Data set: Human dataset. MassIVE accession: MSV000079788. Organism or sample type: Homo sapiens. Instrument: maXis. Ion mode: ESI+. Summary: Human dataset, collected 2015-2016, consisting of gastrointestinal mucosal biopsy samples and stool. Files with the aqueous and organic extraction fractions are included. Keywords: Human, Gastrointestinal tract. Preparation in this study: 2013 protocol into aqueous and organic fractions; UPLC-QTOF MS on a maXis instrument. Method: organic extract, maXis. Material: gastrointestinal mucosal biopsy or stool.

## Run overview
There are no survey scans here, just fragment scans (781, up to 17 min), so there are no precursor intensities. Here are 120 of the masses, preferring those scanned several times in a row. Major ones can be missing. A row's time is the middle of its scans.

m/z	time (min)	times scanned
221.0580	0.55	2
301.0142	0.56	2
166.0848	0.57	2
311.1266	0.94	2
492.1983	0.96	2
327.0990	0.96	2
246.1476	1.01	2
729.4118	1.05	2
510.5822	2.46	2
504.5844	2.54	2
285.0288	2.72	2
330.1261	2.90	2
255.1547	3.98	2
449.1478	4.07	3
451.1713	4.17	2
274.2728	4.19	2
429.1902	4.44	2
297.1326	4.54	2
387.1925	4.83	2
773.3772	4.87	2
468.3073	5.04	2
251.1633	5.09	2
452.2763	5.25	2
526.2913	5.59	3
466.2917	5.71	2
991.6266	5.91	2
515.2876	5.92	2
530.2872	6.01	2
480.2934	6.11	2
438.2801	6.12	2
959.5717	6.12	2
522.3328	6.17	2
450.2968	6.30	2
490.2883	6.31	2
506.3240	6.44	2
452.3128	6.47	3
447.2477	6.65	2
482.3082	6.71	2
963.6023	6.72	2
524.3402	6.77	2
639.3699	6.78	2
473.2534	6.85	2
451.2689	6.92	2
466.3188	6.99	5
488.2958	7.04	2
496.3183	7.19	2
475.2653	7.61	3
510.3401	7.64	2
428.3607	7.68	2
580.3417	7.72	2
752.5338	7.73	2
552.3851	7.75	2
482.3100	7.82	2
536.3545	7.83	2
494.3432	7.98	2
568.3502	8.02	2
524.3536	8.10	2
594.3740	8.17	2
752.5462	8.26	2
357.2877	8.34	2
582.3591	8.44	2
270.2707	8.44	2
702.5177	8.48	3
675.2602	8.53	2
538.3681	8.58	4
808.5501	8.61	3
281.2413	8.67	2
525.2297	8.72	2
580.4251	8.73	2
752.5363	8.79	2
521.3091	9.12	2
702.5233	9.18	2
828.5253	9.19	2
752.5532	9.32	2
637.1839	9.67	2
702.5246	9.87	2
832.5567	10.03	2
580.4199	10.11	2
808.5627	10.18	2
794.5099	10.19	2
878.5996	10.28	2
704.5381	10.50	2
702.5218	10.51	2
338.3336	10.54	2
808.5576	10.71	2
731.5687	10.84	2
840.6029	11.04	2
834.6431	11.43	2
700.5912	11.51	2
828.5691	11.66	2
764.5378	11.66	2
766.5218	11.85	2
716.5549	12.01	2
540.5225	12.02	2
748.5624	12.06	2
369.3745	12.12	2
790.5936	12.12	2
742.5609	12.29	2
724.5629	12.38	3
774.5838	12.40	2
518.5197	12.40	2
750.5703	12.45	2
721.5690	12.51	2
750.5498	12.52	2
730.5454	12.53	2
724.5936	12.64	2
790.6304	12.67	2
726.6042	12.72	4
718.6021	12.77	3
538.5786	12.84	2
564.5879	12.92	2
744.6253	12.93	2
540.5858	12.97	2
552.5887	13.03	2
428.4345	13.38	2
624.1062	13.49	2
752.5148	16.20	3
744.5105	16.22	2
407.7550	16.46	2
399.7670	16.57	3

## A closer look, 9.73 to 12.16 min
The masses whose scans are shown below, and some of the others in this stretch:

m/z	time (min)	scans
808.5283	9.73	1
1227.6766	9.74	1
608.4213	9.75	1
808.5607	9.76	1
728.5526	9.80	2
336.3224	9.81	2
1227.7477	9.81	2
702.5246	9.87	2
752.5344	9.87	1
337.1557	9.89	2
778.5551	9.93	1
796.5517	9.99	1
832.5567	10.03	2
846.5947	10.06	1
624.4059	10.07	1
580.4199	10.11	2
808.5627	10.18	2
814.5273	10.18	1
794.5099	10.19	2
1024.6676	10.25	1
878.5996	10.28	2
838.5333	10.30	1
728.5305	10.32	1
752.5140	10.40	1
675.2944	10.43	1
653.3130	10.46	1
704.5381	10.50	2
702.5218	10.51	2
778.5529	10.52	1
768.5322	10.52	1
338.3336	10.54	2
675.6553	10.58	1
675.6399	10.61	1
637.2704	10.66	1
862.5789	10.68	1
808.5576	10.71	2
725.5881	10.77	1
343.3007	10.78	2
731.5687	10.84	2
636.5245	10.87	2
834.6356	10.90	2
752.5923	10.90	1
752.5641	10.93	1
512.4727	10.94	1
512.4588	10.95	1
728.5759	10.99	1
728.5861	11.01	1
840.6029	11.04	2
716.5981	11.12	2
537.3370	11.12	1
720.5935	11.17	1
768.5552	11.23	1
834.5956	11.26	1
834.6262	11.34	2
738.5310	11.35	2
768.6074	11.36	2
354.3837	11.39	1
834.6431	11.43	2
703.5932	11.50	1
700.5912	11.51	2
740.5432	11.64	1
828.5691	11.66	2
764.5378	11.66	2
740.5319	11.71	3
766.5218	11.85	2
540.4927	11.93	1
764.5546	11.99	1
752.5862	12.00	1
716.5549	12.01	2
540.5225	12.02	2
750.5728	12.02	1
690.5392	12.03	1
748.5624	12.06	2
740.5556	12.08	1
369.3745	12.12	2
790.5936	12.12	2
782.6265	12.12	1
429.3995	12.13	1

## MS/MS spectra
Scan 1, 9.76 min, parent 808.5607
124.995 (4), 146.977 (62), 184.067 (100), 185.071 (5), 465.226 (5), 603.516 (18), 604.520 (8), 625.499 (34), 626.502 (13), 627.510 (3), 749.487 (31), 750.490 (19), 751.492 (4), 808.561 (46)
Tentative composition C42H83NO11P+. A better scan would help confirm this.

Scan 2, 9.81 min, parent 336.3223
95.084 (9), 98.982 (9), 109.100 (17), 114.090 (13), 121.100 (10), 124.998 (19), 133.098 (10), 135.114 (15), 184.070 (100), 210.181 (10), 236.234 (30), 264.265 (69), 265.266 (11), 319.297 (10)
Mass differences fit NH3 to 319.297. Formula: undetermined. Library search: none.

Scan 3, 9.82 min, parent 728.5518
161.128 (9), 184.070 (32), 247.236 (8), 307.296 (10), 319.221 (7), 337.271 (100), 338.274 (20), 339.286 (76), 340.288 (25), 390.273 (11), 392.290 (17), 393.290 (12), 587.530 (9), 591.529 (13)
Composition C41H79NO7P+; not identified further. Class: Glycerophospholipids. A better scan would help confirm this.
Assigned peaks:
  m/z 392.290 C20H43NO4P+
  m/z 390.273 C20H41NO4P+
  m/z 339.286 C21H39O3+
  m/z 337.271 C21H37O3+

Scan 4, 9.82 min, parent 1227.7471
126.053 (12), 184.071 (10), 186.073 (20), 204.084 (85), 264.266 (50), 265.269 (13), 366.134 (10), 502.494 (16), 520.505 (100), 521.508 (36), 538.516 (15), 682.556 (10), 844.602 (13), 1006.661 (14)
Composition C60H111N2O23+; not identified further.

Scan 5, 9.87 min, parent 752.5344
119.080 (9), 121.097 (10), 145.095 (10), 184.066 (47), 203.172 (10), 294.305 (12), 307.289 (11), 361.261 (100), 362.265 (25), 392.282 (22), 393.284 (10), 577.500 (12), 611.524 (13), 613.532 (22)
Low-mass fragments fit 119.080 C4H11N2O2+. Formula: undetermined. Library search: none.

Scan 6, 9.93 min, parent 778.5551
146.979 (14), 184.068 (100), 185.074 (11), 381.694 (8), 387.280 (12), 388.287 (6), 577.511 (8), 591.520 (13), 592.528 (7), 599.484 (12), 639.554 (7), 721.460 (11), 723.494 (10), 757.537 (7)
Tentative composition C41H81NO10P+. Much of the strong signal is not assigned to this ion.

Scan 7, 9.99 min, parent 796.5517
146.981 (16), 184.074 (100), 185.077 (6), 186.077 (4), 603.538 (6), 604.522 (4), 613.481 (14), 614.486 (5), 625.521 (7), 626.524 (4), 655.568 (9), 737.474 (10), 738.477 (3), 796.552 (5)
Tentative composition C44H79NO9P+. A better scan would help confirm this.
Assigned peaks:
  m/z 796.552 C44H79NO9P+ precursor
  m/z 737.474 C41H70O9P+
  m/z 655.568 C43H75O4+
  m/z 625.521 C41H69O4+

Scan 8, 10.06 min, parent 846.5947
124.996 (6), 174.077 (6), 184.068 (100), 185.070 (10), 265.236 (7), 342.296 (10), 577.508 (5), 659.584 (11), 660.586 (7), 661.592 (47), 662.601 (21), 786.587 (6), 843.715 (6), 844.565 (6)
Tentative composition C49H85NO8P+. Much of the strong signal is not assigned to this ion.

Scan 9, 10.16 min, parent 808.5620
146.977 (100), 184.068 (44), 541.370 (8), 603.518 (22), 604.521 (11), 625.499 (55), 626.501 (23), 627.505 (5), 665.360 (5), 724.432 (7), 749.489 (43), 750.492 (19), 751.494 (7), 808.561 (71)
Tentative composition C42H83NO11P+. A better scan would help confirm this.
Assigned peaks:
  m/z 808.561 C42H83NO11P+ precursor
  m/z 749.489 C39H74O11P+
  m/z 603.518 C35H71O7+
  m/z 541.370 C30H53O8+

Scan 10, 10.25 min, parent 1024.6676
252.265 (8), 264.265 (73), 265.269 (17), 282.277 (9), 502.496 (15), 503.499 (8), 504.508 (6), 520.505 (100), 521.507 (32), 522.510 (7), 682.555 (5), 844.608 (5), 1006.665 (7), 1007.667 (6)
Tentative composition C52H98NO18+. A better scan would help confirm this. Much of the strong signal is not assigned to this ion.

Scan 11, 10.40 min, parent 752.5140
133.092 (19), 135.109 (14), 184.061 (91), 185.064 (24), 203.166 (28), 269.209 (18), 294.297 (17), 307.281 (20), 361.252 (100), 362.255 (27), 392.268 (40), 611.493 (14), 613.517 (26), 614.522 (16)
Mass differences fit C2H8NO4P to 611.493. Formula: undetermined. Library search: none.

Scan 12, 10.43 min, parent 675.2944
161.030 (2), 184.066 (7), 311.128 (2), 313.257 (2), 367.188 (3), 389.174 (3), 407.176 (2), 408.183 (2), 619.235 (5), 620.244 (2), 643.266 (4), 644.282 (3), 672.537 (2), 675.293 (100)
Mass differences fit CH4O to 643.266, C4H8 to 619.235. Formula: undetermined. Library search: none.

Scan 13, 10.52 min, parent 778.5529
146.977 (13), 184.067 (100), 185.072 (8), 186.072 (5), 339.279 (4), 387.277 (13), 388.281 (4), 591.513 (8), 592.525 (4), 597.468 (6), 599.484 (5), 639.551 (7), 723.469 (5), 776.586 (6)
Tentative composition C46H77NNaO7+. This ion alone may not settle the call. Much of the strong signal is not assigned to this ion.

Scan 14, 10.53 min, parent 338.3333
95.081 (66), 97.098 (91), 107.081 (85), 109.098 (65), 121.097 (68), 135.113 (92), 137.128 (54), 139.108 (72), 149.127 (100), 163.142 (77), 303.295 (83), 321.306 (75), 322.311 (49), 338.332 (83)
Mass differences fit NH3 to 321.306, H2O + NH3 to 303.295. Formula: undetermined. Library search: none.

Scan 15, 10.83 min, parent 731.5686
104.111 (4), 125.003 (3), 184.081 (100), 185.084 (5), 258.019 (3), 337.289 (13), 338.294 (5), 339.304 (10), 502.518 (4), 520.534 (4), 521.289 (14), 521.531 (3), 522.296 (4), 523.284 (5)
Ranked ion formulas (unconfirmed): C40H80N2O7P+, score 0.13. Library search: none.

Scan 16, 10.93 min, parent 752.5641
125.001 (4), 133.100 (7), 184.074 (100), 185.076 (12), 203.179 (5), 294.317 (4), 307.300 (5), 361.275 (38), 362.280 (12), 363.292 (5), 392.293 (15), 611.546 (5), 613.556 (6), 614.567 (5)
Tentative composition C43H79NO7P+. A better scan would help confirm this.
Assigned peaks:
  m/z 613.556 C41H73O3+
  m/z 307.300 C21H39O+
  m/z 203.179 C15H23+
  m/z 133.100 C10H13+

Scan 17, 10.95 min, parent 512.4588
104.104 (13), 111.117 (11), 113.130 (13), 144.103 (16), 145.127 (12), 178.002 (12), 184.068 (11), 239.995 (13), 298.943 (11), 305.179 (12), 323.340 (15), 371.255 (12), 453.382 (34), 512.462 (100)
Low-mass fragments fit 144.103 C7H14NO2+, 111.117 C8H15+. Formula: undetermined. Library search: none.

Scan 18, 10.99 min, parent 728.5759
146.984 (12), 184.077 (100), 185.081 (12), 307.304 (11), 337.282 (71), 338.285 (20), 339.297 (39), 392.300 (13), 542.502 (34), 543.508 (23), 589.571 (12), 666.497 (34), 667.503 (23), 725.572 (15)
Formula: undetermined. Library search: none.

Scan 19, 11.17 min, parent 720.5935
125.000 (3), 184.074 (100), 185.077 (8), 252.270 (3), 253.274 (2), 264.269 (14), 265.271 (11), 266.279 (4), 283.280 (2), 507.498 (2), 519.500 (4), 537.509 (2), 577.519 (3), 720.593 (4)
Likely the lipid PC O-32:0 (C40H82NO7P, [M+H]+).
Assigned peaks:
  m/z 720.593 C40H83NO7P+ precursor
  m/z 264.269 C18H34N+

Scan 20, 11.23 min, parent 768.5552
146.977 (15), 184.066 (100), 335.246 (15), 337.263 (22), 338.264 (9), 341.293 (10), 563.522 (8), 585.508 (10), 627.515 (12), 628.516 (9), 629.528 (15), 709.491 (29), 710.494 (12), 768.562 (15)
Tentative composition C43H79NO8P+.

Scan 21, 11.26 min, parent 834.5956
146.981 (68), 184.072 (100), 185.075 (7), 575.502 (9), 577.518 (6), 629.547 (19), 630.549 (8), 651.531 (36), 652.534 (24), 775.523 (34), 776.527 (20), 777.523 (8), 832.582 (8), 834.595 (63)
Likely formula C48H84NO8P ([M+H]+, ion C48H85NO8P+). Class: Glycerophospholipids. A better scan would help confirm this.
Assigned peaks:
  m/z 834.595 C48H85NO8P+ precursor
  m/z 776.527 C44H75NO8P+
  m/z 775.523 C45H76O8P+
  m/z 629.547 C41H73O4+
  m/z 577.518 C37H69O4+
  m/z 575.502 C37H67O4+
  m/z 184.072 C5H15NO4P+

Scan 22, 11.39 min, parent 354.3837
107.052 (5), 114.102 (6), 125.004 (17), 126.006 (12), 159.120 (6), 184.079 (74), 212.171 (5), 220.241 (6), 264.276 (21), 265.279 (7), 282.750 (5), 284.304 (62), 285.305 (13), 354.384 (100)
Formula: undetermined. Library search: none.

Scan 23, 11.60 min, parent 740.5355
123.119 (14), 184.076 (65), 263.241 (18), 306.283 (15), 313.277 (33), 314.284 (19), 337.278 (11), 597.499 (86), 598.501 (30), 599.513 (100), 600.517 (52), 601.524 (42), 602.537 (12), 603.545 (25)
Mass differences fit C2H8NO4P to 599.513. Formula: undetermined. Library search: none.

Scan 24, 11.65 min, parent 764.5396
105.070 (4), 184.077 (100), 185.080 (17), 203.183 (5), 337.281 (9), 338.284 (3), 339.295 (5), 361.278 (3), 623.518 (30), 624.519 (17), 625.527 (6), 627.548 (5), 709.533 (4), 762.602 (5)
Tentative composition C40H79NO10P+. The call may need more than this one scan.
Assigned peaks:
  m/z 709.533 C38H78O9P+
  m/z 627.548 C38H76O4P+
  m/z 625.527 C38H74O4P+
  m/z 624.519 C37H70NO6+
  m/z 184.077 C12H10NO+

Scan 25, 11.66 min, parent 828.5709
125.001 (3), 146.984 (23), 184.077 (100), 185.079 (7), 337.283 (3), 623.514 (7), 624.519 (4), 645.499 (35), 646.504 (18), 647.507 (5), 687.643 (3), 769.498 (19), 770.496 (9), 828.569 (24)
Composition C43H84NNaO10P+; not identified further. This ion alone may not settle the call.

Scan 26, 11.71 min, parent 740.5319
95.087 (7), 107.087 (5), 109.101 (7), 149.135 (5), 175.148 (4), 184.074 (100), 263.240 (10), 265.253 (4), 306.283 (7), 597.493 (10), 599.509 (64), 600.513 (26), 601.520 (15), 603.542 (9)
Mass differences fit C2H8NO4P to 599.509. Low-mass fragments fit 109.101 C8H13+. Formula: undetermined. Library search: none.

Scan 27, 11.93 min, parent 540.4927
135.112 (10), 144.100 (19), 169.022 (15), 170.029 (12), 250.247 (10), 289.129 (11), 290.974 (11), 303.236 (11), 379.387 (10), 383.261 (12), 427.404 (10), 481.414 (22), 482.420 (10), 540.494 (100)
Tentative composition C33H66NO4+. A better scan would help confirm this.

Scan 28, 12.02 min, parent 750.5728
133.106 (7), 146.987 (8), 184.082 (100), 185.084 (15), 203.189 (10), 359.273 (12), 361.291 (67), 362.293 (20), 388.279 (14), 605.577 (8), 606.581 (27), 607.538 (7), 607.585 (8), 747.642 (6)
Formula: undetermined. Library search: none.

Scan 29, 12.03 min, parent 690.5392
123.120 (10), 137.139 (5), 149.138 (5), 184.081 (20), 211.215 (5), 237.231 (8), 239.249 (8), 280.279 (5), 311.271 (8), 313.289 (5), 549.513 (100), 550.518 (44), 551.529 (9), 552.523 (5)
Likely formula C38H76NO7P ([M+H]+, ion C38H77NO7P+). Class: Glycerophospholipids.
Candidates for C38H76NO7P [M+H]+, with the chance of each:
  CCCCCCCCCCCCCCCC(=O)CCC(COP(=O)(O)OCCN)OC(=O)CCCCCCCCCCCCCCC (16%)
  CCCCCCCCCCCCCC=CC(O)C(COP(=O)(O)OCCN)OC(=O)CCCCCCCCCCCCCCCCC (4%)
  other (80%)
Assigned peaks:
  m/z 313.289 C23H37+
  m/z 311.271 C23H35+

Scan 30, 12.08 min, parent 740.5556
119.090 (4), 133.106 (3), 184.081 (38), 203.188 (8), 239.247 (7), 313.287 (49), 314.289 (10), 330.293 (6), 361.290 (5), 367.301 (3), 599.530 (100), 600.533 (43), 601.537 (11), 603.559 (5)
Likely formula C42H78NO7P ([M+H]+, ion C42H79NO7P+).
Assigned peaks:
  m/z 361.290 C27H37+
  m/z 313.287 C23H37+

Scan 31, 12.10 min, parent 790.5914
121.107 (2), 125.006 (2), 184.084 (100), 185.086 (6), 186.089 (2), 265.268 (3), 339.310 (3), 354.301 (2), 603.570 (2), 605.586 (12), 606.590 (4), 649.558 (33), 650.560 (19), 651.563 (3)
A weak lead: PS O-37:1, C43H84NO9P, [M+H]+. A better scan would help confirm this.
Assigned peaks:
  m/z 650.560 C40H77NO3P+
  m/z 605.586 C40H77O3+

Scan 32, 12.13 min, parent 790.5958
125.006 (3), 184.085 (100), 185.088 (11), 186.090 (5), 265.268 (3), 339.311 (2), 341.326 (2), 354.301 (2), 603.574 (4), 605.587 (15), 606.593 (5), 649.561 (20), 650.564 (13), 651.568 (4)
A weak lead: PS O-37:1, C43H84NO9P, [M+H]+. A better scan would help confirm this.
Assigned peaks:
  m/z 650.564 C40H77NO3P+
  m/z 605.587 C40H77O3+

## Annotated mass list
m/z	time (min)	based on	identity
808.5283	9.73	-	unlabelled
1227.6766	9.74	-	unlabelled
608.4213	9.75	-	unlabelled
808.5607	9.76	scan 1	tentatively C42H83NO11P+
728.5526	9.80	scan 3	probably C41H79NO7P+
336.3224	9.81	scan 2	unlabelled
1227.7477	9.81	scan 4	probably C60H111N2O23+
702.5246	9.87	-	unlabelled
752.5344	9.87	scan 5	unlabelled
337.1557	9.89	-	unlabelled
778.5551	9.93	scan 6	tentatively C41H81NO10P+ (the spectrum may be mixed)
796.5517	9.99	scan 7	tentatively C44H79NO9P+
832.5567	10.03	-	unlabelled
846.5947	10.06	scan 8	tentatively C49H85NO8P+ (the spectrum may be mixed)
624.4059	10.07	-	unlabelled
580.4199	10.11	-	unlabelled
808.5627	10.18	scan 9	tentatively C42H83NO11P+
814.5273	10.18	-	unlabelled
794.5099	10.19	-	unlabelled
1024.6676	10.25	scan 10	tentatively C52H98NO18+ (the spectrum may be mixed)
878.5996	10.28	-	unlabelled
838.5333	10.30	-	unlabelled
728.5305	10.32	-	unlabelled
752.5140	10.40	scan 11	unlabelled
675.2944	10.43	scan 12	unlabelled
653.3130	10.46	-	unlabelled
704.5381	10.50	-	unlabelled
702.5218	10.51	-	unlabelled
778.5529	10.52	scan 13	tentatively C46H77NNaO7+ (the spectrum may be mixed)
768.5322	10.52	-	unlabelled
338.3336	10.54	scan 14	unlabelled
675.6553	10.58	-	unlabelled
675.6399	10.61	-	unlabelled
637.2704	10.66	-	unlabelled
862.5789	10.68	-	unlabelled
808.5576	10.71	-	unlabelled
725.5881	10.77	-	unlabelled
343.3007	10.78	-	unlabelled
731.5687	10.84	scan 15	unlabelled
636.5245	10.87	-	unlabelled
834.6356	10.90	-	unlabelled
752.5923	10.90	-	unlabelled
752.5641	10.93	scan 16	tentatively C43H79NO7P+
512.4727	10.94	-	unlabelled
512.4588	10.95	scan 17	unlabelled
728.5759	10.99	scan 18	unlabelled
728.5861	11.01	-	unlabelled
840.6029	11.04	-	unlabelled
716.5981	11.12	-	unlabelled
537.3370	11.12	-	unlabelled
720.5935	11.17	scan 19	likely PC O-32:0, C40H82NO7P [M+H]+
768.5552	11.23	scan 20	tentatively C43H79NO8P+
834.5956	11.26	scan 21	probably C48H84NO8P [M+H]+
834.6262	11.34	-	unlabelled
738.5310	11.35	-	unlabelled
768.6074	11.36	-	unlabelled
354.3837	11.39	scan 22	unlabelled
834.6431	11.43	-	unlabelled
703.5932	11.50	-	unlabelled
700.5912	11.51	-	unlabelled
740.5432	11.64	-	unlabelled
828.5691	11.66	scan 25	probably C43H84NNaO10P+
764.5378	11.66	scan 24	tentatively C40H79NO10P+
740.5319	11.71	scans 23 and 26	unlabelled
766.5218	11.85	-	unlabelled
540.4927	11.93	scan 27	tentatively C33H66NO4+
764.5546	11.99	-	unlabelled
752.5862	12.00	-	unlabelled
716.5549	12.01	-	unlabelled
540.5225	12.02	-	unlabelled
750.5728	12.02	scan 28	unlabelled
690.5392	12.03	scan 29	probably C38H76NO7P [M+H]+
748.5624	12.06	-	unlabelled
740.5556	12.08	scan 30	probably C42H78NO7P [M+H]+
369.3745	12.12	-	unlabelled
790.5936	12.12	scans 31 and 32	tentatively PS O-37:1, C43H84NO9P [M+H]+
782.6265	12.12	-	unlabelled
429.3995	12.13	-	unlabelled